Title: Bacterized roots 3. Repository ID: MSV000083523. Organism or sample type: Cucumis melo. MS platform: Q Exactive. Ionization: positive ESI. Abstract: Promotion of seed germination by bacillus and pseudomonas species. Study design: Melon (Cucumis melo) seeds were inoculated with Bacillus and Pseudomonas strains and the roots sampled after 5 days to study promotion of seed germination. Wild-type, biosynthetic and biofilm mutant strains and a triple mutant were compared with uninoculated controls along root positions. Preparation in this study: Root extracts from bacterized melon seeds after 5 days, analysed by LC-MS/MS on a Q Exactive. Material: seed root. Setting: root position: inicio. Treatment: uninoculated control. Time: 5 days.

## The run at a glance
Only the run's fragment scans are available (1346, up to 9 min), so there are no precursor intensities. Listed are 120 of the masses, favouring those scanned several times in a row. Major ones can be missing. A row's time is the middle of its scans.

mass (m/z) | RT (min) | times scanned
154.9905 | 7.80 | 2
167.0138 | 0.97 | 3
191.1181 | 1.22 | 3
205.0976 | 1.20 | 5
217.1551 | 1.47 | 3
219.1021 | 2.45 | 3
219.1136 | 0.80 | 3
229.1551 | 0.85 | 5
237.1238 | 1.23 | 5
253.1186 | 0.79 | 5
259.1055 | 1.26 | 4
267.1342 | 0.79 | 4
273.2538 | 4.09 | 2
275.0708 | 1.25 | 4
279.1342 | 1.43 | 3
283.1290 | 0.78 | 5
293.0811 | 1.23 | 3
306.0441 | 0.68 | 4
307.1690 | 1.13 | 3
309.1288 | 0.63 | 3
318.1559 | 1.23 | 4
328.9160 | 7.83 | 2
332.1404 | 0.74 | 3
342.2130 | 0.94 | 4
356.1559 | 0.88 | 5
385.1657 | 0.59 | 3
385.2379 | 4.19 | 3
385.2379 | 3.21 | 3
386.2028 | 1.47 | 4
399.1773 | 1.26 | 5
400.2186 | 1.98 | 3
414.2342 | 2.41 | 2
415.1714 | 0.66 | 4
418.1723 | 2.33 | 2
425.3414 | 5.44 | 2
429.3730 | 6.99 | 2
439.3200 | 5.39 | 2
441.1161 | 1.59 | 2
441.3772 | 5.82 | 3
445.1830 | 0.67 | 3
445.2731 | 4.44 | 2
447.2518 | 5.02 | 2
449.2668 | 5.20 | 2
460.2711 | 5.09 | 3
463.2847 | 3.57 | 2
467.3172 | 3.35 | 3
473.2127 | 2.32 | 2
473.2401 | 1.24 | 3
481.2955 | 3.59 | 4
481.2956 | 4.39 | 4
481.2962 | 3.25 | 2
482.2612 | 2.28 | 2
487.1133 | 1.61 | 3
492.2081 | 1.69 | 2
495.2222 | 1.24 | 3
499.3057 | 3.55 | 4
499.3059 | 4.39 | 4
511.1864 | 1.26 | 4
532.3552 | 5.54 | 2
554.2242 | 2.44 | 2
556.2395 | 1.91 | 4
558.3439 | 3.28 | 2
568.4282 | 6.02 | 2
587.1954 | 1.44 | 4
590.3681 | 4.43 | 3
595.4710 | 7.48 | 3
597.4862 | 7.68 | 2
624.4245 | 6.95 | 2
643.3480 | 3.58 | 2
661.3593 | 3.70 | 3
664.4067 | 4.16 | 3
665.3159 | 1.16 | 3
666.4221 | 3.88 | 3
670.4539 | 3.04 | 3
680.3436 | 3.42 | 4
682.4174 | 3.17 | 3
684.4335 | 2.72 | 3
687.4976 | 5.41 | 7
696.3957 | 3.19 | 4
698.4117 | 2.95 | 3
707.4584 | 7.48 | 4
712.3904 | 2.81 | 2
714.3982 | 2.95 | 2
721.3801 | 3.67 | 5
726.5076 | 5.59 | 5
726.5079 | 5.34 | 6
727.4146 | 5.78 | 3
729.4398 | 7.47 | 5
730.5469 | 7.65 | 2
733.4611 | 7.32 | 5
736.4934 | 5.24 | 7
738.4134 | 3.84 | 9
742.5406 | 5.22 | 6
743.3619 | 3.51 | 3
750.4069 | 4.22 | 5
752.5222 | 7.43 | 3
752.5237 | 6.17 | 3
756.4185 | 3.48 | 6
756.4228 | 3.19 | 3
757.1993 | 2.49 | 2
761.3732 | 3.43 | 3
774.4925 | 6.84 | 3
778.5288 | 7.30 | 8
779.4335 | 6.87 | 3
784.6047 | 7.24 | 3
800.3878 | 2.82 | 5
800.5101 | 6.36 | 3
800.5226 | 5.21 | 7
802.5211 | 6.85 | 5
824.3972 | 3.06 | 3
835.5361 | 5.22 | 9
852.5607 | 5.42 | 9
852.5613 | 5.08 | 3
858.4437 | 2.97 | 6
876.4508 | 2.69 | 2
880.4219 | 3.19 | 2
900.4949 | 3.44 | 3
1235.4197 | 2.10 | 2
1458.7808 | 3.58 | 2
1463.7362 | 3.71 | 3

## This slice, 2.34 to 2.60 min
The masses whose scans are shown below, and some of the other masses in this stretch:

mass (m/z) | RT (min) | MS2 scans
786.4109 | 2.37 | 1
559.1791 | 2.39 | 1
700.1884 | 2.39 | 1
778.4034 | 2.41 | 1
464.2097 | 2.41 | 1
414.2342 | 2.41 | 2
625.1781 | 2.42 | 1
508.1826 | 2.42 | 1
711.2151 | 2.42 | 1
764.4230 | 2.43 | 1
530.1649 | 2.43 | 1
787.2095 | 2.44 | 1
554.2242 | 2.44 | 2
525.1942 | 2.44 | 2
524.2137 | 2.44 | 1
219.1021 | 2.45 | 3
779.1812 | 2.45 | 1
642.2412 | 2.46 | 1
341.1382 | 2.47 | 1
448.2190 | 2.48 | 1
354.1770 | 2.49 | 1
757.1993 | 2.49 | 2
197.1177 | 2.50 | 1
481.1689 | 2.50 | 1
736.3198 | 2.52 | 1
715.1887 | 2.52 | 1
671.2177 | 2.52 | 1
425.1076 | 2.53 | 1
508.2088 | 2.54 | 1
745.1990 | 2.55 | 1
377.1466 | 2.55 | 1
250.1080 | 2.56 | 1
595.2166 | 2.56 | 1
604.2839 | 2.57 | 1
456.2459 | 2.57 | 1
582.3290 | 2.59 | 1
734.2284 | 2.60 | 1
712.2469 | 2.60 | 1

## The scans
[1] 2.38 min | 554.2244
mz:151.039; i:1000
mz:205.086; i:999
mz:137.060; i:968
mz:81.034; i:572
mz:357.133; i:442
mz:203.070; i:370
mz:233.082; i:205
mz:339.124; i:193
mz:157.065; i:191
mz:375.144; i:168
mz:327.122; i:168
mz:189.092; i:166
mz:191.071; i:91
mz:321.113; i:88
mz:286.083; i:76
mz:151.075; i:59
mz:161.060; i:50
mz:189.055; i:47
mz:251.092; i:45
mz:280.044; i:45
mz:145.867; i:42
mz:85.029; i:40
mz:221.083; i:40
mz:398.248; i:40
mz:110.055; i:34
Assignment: C26H36NO12+; most likely C26H32O12 as [M+NH4]+. No structure assigned. Confidence 1.00. Likely class: Lignan glycosides.
Possible structures for C26H32O12 [M+NH4]+ (probability):
  1-Hydroxypinoresinol 1-O-glucoside, COc1cc(C2OCC3(OC4OC(CO)C(O)C(O)C4O)C(c4ccc(O)c(OC)c4)OCC23)ccc1O: 0.28
  COc1cc(C2OCC(C(=O)c3ccc(OC4OC(CO)C(O)C(O)C4O)c(OC)c3)C2CO)ccc1O: 0.10
  4beta-[(beta-glucopyranosyl)hydroxy]-pinoresinol, COc1cc(C2OC(OC3OC(CO)C(O)C(O)C3O)C3C(c4ccc(O)c(OC)c4)OCC23)ccc1O: 0.04
  COc1cc(C(=O)C2COC(c3ccc(OC4OC(CO)C(O)C(O)C4O)c(OC)c3)C2CO)ccc1O: 0.04
  something else: 0.54
Peak assignments:
  m/z 375.144 C20H23O7+
  m/z 357.133 C20H21O6+
  m/z 327.122 C19H19O5+
  m/z 251.092 C13H15O5+
  m/z 233.082 C13H13O4+
  m/z 205.086 C12H13O3+
  m/z 203.070 C12H11O3+
  m/z 191.071 C11H11O3+
  m/z 189.092 C12H13O2+
  m/z 189.055 C11H9O3+
  m/z 161.060 C10H9O2+
  m/z 157.065 C11H9O+
  m/z 151.075 C9H11O2+
  m/z 151.039 C8H7O3+
  m/z 137.060 C8H9O2+
  m/z 85.029 C4H5O2+
  m/z 81.034 C5H5O+

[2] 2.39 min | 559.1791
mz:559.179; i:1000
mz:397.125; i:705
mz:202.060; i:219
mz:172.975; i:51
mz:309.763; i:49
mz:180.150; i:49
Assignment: Comes out with scan 1, and together they fit one molecule, C26H32O12, as [M+NH4]+ there and [M+Na]+ here. That would make the ion C26H32NaO12+.
Possible structures for C26H32O12 [M+Na]+ (probability):
  CC(C)(O)CCc1c(OC2OC(CO)C(O)C(O)C2O)cc(O)c2c1OC(c1ccc(O)cc1)C(O)C2=O: 0.07
  CC(C)(O)CCc1c(OC2OC(CO)C(O)C(O)C2O)cc2c(c1O)C(=O)C(O)C(c1ccc(O)cc1)O2: 0.03
  something else: 0.90
Peak assignments:
  m/z 559.179 C26H32NaO12+ (precursor)
  m/z 397.125 C20H22NaO7+
  m/z 202.060 C10H11NaO3+•

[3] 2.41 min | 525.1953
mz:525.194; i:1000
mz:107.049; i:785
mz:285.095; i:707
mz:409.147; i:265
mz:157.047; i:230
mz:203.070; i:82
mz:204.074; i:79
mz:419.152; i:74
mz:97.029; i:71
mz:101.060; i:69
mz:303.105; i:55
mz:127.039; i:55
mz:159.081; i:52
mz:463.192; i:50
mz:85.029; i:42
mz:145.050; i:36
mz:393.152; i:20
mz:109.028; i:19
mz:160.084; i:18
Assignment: C23H34NaO12+; most likely C23H34O12 as [M+Na]+. No structure assigned. Confidence 0.97.
Peak assignments:
  m/z 525.194 C23H34NaO12+ (precursor)
  m/z 419.152 C16H28NaO11+
  m/z 409.147 C18H26NaO9+
  m/z 303.105 C11H20NaO8+
  m/z 285.095 C11H18NaO7+
  m/z 203.070 C12H11O3+
  m/z 159.081 C11H11O+
  m/z 157.047 C5H10NaO4+
  m/z 145.050 C6H9O4+
  m/z 127.039 C6H7O3+
  m/z 107.049 C7H7O+
  m/z 101.060 C5H9O2+
  m/z 97.029 C5H5O2+
  m/z 85.029 C4H5O2+

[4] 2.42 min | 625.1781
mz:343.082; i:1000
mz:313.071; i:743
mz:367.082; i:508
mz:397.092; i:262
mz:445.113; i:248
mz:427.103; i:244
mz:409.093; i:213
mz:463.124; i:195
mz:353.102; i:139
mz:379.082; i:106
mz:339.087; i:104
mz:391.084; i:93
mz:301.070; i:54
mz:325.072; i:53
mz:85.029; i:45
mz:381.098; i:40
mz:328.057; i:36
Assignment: Ion formula C28H33O16+; adduct and structure open. Confidence 1.00. Likely class: Flavonoids.
Peak assignments:
  m/z 463.124 C22H23O11+
  m/z 445.113 C22H21O10+
  m/z 427.103 C22H19O9+
  m/z 397.092 C21H17O8+
  m/z 381.098 C21H17O7+
  m/z 367.082 C20H15O7+
  m/z 353.102 C20H17O6+
  m/z 343.082 C18H15O7+
  m/z 339.087 C19H15O6+
  m/z 325.072 C18H13O6+
  m/z 313.071 C17H13O6+
  m/z 301.070 C16H13O6+
  m/z 85.029 C4H5O2+

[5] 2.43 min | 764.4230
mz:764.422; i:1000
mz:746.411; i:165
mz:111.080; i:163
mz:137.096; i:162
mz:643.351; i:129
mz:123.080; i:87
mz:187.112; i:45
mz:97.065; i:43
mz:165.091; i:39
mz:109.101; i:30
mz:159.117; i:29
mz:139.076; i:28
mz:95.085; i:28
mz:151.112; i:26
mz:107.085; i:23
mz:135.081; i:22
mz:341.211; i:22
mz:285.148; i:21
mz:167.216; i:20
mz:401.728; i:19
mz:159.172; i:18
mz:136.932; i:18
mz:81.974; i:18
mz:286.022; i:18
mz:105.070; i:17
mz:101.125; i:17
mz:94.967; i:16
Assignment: Precursor loses H2O to 746.411. Small ions: 165.091 C10H13O2+, 159.117 C12H15+, 151.112 C10H15O+, 139.076 C8H11O2+, 137.096 C9H13O+, 135.081 C9H11O+, 123.080 C8H11O+, 109.101 C8H13+, 107.085 C8H11+, 105.070 C8H9+, 97.065 C6H9O+, 95.085 C7H11+.

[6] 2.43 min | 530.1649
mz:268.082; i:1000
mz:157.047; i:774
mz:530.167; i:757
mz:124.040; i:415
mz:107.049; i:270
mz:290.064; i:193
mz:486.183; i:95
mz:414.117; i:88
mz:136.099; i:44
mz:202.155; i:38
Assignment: Best ion formula, uncertain: C24H29NNaO11+. Confidence 0.50.
Peak assignments:
  m/z 530.167 C24H29NNaO11+ (precursor)
  m/z 414.117 C19H21NNaO8+
  m/z 290.064 C12H13NNaO6+
  m/z 268.082 C12H14NO6+
  m/z 157.047 C5H10NaO4+
  m/z 124.040 C6H6NO2+
  m/z 107.049 C7H7O+

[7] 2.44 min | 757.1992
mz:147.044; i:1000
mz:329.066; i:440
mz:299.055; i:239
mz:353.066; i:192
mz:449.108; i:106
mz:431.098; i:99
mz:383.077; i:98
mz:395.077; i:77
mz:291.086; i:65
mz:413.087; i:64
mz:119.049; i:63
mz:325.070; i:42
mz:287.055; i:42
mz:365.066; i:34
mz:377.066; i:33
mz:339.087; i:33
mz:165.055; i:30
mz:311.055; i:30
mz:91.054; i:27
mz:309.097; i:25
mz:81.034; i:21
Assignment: [M+H]+ of C36H36O18. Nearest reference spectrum Isoorientin-2''-O-(6'''-(E)-P-coumaroyl)-glucoside, O=C(C=Cc1ccc(O)cc1)OCC1OC(OC2C(c3c(O)cc4oc(-c5ccc(O)c(O)c5)cc(=O)c4c3O)OC(CO)C(O)C2O)C(O)C(O)C1O; the fit is partial, so an isomer is as likely. Class: Flavonoids.
Peak assignments:
  m/z 449.108 C21H21O11+
  m/z 413.087 C21H17O9+
  m/z 383.077 C20H15O8+
  m/z 377.066 C21H13O7+
  m/z 353.066 C19H13O7+
  m/z 329.066 C17H13O7+
  m/z 309.097 C15H17O7+
  m/z 299.055 C16H11O6+
  m/z 291.086 C15H15O6+
  m/z 287.055 C15H11O6+
  m/z 165.055 C9H9O3+
  m/z 147.044 C9H7O2+

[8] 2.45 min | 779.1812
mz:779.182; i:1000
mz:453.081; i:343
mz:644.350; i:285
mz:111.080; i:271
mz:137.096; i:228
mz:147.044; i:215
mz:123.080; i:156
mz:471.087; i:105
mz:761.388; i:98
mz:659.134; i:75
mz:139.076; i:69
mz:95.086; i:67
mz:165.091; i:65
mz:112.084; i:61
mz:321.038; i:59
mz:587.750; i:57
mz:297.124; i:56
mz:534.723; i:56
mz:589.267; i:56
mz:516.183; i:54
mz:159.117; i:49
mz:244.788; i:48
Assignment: Appears at about the same time as scan 7, and together they fit one molecule, C36H36O18, as [M+H]+ there and [M+Na]+ here. So this ion is probably C36H36NaO18+.
Possible structures for C36H36O18 [M+Na]+ (probability):
  CC1OC(Oc2cc(O)c3c(=O)c(OC4OC(COC(=O)C=Cc5ccc(O)cc5)C(O)C(O)C4O)c(-c4ccc(O)c(O)c4)oc3c2)C(O)C(O)C1O: 0.08
  Isoorientin 2''-[p-coumaroyl-(->6)-glucoside], O=C(C=Cc1ccc(O)cc1)OCC1OC(OC2C(c3c(O)cc4oc(-c5ccc(O)c(O)c5)cc(=O)c4c3O)OC(CO)C(O)C2O)C(O)C(O)C1O: 0.05
  something else: 0.87
Peak assignments:
  m/z 779.182 C36H36NaO18+ (precursor)
  m/z 321.038 C16H10NaO6+
  m/z 165.091 C10H13O2+
  m/z 159.117 C12H15+
  m/z 147.044 C9H7O2+
  m/z 139.076 C8H11O2+
  m/z 137.096 C9H13O+
  m/z 123.080 C8H11O+
  m/z 111.080 C7H11O+
  m/z 95.086 C7H11+

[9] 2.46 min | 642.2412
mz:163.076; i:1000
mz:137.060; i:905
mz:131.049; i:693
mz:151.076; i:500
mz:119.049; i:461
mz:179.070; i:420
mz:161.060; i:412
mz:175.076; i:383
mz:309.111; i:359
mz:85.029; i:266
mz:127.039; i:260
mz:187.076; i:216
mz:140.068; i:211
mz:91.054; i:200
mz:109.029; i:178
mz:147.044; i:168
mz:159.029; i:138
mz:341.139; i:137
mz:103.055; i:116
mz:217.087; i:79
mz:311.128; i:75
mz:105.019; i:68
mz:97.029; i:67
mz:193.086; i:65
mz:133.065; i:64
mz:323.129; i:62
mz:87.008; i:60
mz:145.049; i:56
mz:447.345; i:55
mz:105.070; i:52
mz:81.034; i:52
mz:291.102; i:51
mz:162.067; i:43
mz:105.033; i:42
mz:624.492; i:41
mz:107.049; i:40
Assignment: C29H40NO15+; most likely C29H36O15 as [M+NH4]+. No structure assigned. Confidence 0.99.
Possible structures for C29H36O15 [M+NH4]+ (probability):
  COc1cc(C=CCO)ccc1OC(CO)C(O)c1ccc(OC2OC(COC(=O)CC(=O)O)C(O)C(O)C2O)c(OC)c1 (in silico): 0.06
  COc1cc(C(OC2OC(COC(=O)CC(=O)O)C(O)C(O)C2O)C(CO)Oc2ccc(C=CCO)cc2OC)ccc1O (in silico): 0.04
  something else: 0.90
Peak assignments:
  m/z 341.139 C20H21O5+
  m/z 323.129 C20H19O4+
  m/z 311.128 C19H19O4+
  m/z 309.111 C19H17O4+
  m/z 291.102 C19H15O3+
  m/z 193.086 C11H13O3+
  m/z 187.076 C12H11O2+
  m/z 179.070 C10H11O3+
  m/z 175.076 C11H11O2+
  m/z 163.076 C10H11O2+
  m/z 161.060 C10H9O2+
  m/z 159.029 C6H7O5+
  m/z 151.076 C9H11O2+
  m/z 147.044 C9H7O2+
  m/z 145.049 C6H9O4+
  m/z 137.060 C8H9O2+
  m/z 133.065 C9H9O+
  m/z 131.049 C9H7O+
  m/z 127.039 C6H7O3+
  m/z 119.049 C8H7O+
  m/z 109.029 C6H5O2+
  m/z 107.049 C7H7O+
  m/z 105.070 C8H9+
  m/z 105.033 C7H5O+
  m/z 105.019 C3H5O4+
  m/z 103.055 C8H7+
  m/z 97.029 C5H5O2+
  m/z 91.054 C7H7+
  m/z 87.008 C3H3O3+
  m/z 85.029 C4H5O2+
  m/z 81.034 C5H5O+

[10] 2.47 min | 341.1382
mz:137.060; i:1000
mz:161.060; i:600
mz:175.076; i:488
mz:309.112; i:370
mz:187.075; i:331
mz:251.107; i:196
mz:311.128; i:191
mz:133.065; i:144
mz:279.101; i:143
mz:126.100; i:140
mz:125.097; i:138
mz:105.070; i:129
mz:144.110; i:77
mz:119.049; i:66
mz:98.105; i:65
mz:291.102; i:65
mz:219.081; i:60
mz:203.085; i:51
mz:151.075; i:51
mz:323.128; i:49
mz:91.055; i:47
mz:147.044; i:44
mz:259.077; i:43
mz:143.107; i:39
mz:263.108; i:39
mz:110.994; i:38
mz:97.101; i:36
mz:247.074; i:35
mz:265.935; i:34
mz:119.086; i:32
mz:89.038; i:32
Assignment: Ion formula C20H21O5+; adduct and structure open. Confidence 1.00.
Peak assignments:
  m/z 323.128 C20H19O4+
  m/z 311.128 C19H19O4+
  m/z 309.112 C19H17O4+
  m/z 291.102 C19H15O3+
  m/z 279.101 C18H15O3+
  m/z 251.107 C17H15O2+
  m/z 219.081 C16H11O+
  m/z 203.085 C16H11+
  m/z 187.075 C12H11O2+
  m/z 175.076 C11H11O2+
  m/z 161.060 C10H9O2+
  m/z 151.075 C9H11O2+
  m/z 147.044 C9H7O2+
  m/z 137.060 C8H9O2+
  m/z 133.065 C9H9O+
  m/z 125.097 C8H13O+
  m/z 119.049 C8H7O+
  m/z 105.070 C8H9+
  m/z 91.055 C7H7+

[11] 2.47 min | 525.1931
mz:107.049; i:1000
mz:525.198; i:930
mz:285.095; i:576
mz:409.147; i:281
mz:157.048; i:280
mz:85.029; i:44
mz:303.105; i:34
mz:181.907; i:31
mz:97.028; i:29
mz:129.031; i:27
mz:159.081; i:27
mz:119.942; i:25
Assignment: Small ions: 107.049 C7H7O+. Tentative formulas, best first: C23H34NaO12+ 0.35.

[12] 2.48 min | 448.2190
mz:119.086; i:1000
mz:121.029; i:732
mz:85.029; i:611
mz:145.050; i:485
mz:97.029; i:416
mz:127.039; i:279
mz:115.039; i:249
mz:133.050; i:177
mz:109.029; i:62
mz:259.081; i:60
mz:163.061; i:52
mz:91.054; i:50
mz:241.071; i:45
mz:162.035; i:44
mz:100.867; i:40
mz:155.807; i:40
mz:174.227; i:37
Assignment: C20H34NO10+; most likely C20H30O10 as [M+NH4]+. No structure assigned. Confidence 1.00.
Possible structures for C20H30O10 [M+NH4]+ (probability):
  CC(COC1OC(COC2OCC(O)C(O)C2O)C(O)C(O)C1O)c1ccccc1 (in silico): 0.09
  OC1COC(OCC2OC(OCCCc3ccccc3)C(O)C(O)C2O)C(O)C1O (in silico): 0.03
  something else: 0.88
Peak assignments:
  m/z 259.081 C11H15O7+
  m/z 241.071 C11H13O6+
  m/z 163.061 C6H11O5+
  m/z 145.050 C6H9O4+
  m/z 133.050 C5H9O4+
  m/z 127.039 C6H7O3+
  m/z 121.029 C7H5O2+
  m/z 119.086 C9H11+
  m/z 115.039 C5H7O3+
  m/z 109.029 C6H5O2+
  m/z 97.029 C5H5O2+
  m/z 91.054 C7H7+
  m/z 85.029 C4H5O2+

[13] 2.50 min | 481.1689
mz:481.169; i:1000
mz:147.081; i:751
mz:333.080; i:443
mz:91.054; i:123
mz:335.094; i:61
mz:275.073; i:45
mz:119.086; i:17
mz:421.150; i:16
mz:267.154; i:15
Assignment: Tentative formulas, best first: C21H30NaO11+ 0.82. The first would be C21H30O11 as [M+Na]+. Assuming C21H30NaO11+: fragment formulas: 335.094 C11H20NaO10+, 333.080 C11H18NaO10+, 275.073 C9H16NaO8+, 147.081 C10H11O+, 91.054 C7H7+.

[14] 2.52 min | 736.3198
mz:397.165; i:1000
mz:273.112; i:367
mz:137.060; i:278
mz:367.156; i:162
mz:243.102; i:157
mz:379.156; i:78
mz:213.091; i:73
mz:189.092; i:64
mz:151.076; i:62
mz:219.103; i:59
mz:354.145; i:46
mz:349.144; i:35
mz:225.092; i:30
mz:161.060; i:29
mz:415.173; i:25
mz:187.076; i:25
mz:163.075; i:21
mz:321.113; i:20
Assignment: Small ions: 137.060 C8H9O2+. Tentative formulas, best first: C36H50NO15+ 0.49.

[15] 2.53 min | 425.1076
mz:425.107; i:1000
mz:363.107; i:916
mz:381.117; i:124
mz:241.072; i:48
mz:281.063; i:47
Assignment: Precursor loses CO2 to 381.117. Tentative formulas, best first: C13H22N4O10P+ 0.65. The first would be C13H21N4O10P as [M+H]+. Assuming C13H22N4O10P+: fragment formulas: 381.117 C12H22N4O8P+, 363.107 C12H20N4O7P+, 281.063 C6H18O10P+, 241.072 C12H9N4O2+.

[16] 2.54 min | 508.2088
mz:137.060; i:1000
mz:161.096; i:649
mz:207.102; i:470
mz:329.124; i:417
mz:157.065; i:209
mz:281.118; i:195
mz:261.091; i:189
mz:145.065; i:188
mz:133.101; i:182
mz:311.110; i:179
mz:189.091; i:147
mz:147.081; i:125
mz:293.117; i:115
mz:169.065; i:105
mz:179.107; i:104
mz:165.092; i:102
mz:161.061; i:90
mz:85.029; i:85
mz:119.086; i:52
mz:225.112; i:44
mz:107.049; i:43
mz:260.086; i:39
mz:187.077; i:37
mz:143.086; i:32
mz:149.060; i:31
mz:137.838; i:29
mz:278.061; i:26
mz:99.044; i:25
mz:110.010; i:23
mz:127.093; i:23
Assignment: Small ions: 165.092 C10H13O2+, 133.101 C10H13+, 119.086 C9H11+, 85.029 C4H5O2+.

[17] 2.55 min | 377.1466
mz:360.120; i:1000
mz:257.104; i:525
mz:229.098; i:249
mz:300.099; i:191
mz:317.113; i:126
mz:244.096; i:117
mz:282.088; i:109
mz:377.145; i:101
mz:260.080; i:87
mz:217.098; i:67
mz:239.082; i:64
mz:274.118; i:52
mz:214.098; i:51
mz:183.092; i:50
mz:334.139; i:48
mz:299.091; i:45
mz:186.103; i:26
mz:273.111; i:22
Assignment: Likely Riboflavin, Cc1cc2nc3c(=O)[nH]c(=O)nc-3n(CC(O)C(O)C(O)CO)c2cc1C (C17H20N4O6, [M+H]+). Confidence 0.83. Likely class: Pteridines and derivatives.
Possible structures for C17H20N4O6 [M+H]+ (probability):
  Riboflavin, Cc1cc2nc3c(=O)[nH]c(=O)nc-3n(CC(O)C(O)C(O)CO)c2cc1C: 0.83
  something else: 0.17
Peak assignments:
  m/z 377.145 C17H21N4O6+ (precursor)
  m/z 360.120 C17H18N3O6+
  m/z 317.113 C16H17N2O5+
  m/z 300.099 C15H14N3O4+
  m/z 282.088 C15H12N3O3+
  m/z 274.118 C14H16N3O3+
  m/z 257.104 C13H13N4O2+ from *Cn1c2nc(=O)[nH]c(=O)c-2nc2cc(C)c(C)cc21
  m/z 244.096 C12H12N4O2+•
  m/z 239.082 C14H11N2O2+
  m/z 229.098 C13H13N2O2+
  m/z 217.098 C12H13N2O2+
  m/z 214.098 C12H12N3O+
  m/z 183.092 C12H11N2+

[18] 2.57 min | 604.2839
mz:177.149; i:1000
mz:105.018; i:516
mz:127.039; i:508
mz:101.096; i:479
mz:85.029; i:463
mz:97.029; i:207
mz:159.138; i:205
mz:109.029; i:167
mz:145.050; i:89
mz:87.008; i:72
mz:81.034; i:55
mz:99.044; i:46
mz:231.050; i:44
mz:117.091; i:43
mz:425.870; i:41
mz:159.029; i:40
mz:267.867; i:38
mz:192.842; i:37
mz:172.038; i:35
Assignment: Best ion formula, uncertain: C24H46NO16+. Confidence 0.61.
Peak assignments:
  m/z 231.050 C9H11O7+
  m/z 177.149 C9H21O3+
  m/z 159.138 C9H19O2+
  m/z 159.029 C6H7O5+
  m/z 145.050 C6H9O4+
  m/z 127.039 C6H7O3+
  m/z 117.091 C6H13O2+
  m/z 109.029 C6H5O2+
  m/z 105.018 C3H5O4+
  m/z 101.096 C6H13O+
  m/z 99.044 C5H7O2+
  m/z 97.029 C5H5O2+
  m/z 87.008 C3H3O3+
  m/z 85.029 C4H5O2+
  m/z 81.034 C5H5O+

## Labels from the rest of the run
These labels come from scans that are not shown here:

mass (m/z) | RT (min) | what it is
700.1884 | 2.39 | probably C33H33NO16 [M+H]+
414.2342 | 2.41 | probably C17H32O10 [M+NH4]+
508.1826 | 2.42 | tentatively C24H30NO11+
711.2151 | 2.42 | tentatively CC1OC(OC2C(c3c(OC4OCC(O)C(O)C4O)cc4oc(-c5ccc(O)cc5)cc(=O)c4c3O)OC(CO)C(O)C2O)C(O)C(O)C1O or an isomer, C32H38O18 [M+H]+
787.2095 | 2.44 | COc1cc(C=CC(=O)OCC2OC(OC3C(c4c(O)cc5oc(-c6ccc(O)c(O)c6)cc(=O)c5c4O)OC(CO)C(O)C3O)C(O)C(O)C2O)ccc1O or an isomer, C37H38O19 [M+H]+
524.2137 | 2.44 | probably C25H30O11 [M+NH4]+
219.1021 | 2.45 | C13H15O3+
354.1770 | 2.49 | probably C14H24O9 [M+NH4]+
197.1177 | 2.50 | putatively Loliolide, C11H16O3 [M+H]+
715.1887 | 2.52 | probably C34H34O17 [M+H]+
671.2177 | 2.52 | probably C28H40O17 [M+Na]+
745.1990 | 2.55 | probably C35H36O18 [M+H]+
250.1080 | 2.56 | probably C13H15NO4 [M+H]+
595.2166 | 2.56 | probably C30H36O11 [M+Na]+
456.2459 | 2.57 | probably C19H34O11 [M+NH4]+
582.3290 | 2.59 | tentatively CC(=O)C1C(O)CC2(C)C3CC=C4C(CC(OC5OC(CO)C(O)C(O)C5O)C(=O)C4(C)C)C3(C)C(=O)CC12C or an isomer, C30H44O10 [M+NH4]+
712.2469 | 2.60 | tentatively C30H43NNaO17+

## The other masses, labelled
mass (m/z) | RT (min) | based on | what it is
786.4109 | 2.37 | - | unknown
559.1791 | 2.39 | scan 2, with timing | probably [M+Na]+ of the molecule that gives 554.2242 (C26H32O12)
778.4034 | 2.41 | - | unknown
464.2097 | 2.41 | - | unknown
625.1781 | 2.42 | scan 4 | C28H33O16+
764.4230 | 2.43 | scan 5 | unknown
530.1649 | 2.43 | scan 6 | tentatively C24H29NNaO11+
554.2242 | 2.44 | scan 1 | probably C26H32O12 [M+NH4]+
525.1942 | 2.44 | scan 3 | probably C23H34O12 [M+Na]+
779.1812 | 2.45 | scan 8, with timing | probably [M+Na]+ of the molecule that gives 757.1993 (C36H36O18)
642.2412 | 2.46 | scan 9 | probably C29H36O15 [M+NH4]+
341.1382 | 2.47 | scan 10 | C20H21O5+
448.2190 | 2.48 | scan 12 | probably C20H30O10 [M+NH4]+
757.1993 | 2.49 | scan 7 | tentatively Isoorientin-2''-O-(6'''-(E)-P-coumaroyl)-glucoside or an isomer, C36H36O18 [M+H]+
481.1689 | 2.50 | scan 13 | unknown
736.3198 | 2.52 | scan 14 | unknown
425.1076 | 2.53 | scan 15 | unknown
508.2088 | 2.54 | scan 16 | unknown
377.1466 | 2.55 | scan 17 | likely Riboflavin, C17H20N4O6 [M+H]+
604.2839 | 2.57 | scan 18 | tentatively C24H46NO16+
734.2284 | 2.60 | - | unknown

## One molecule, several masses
- At 2.44 min, 2 masses probably come from one molecule, C26H32O12: 554.2242 [M+NH4]+ and 559.1791 [M+Na]+.
- At 2.49 min, 2 masses probably come from one molecule, tentatively Isoorientin-2''-O-(6'''-(E)-P-coumaroyl)-glucoside or an isomer (C36H36O18): 757.1993 [M+H]+ and 779.1812 [M+Na]+.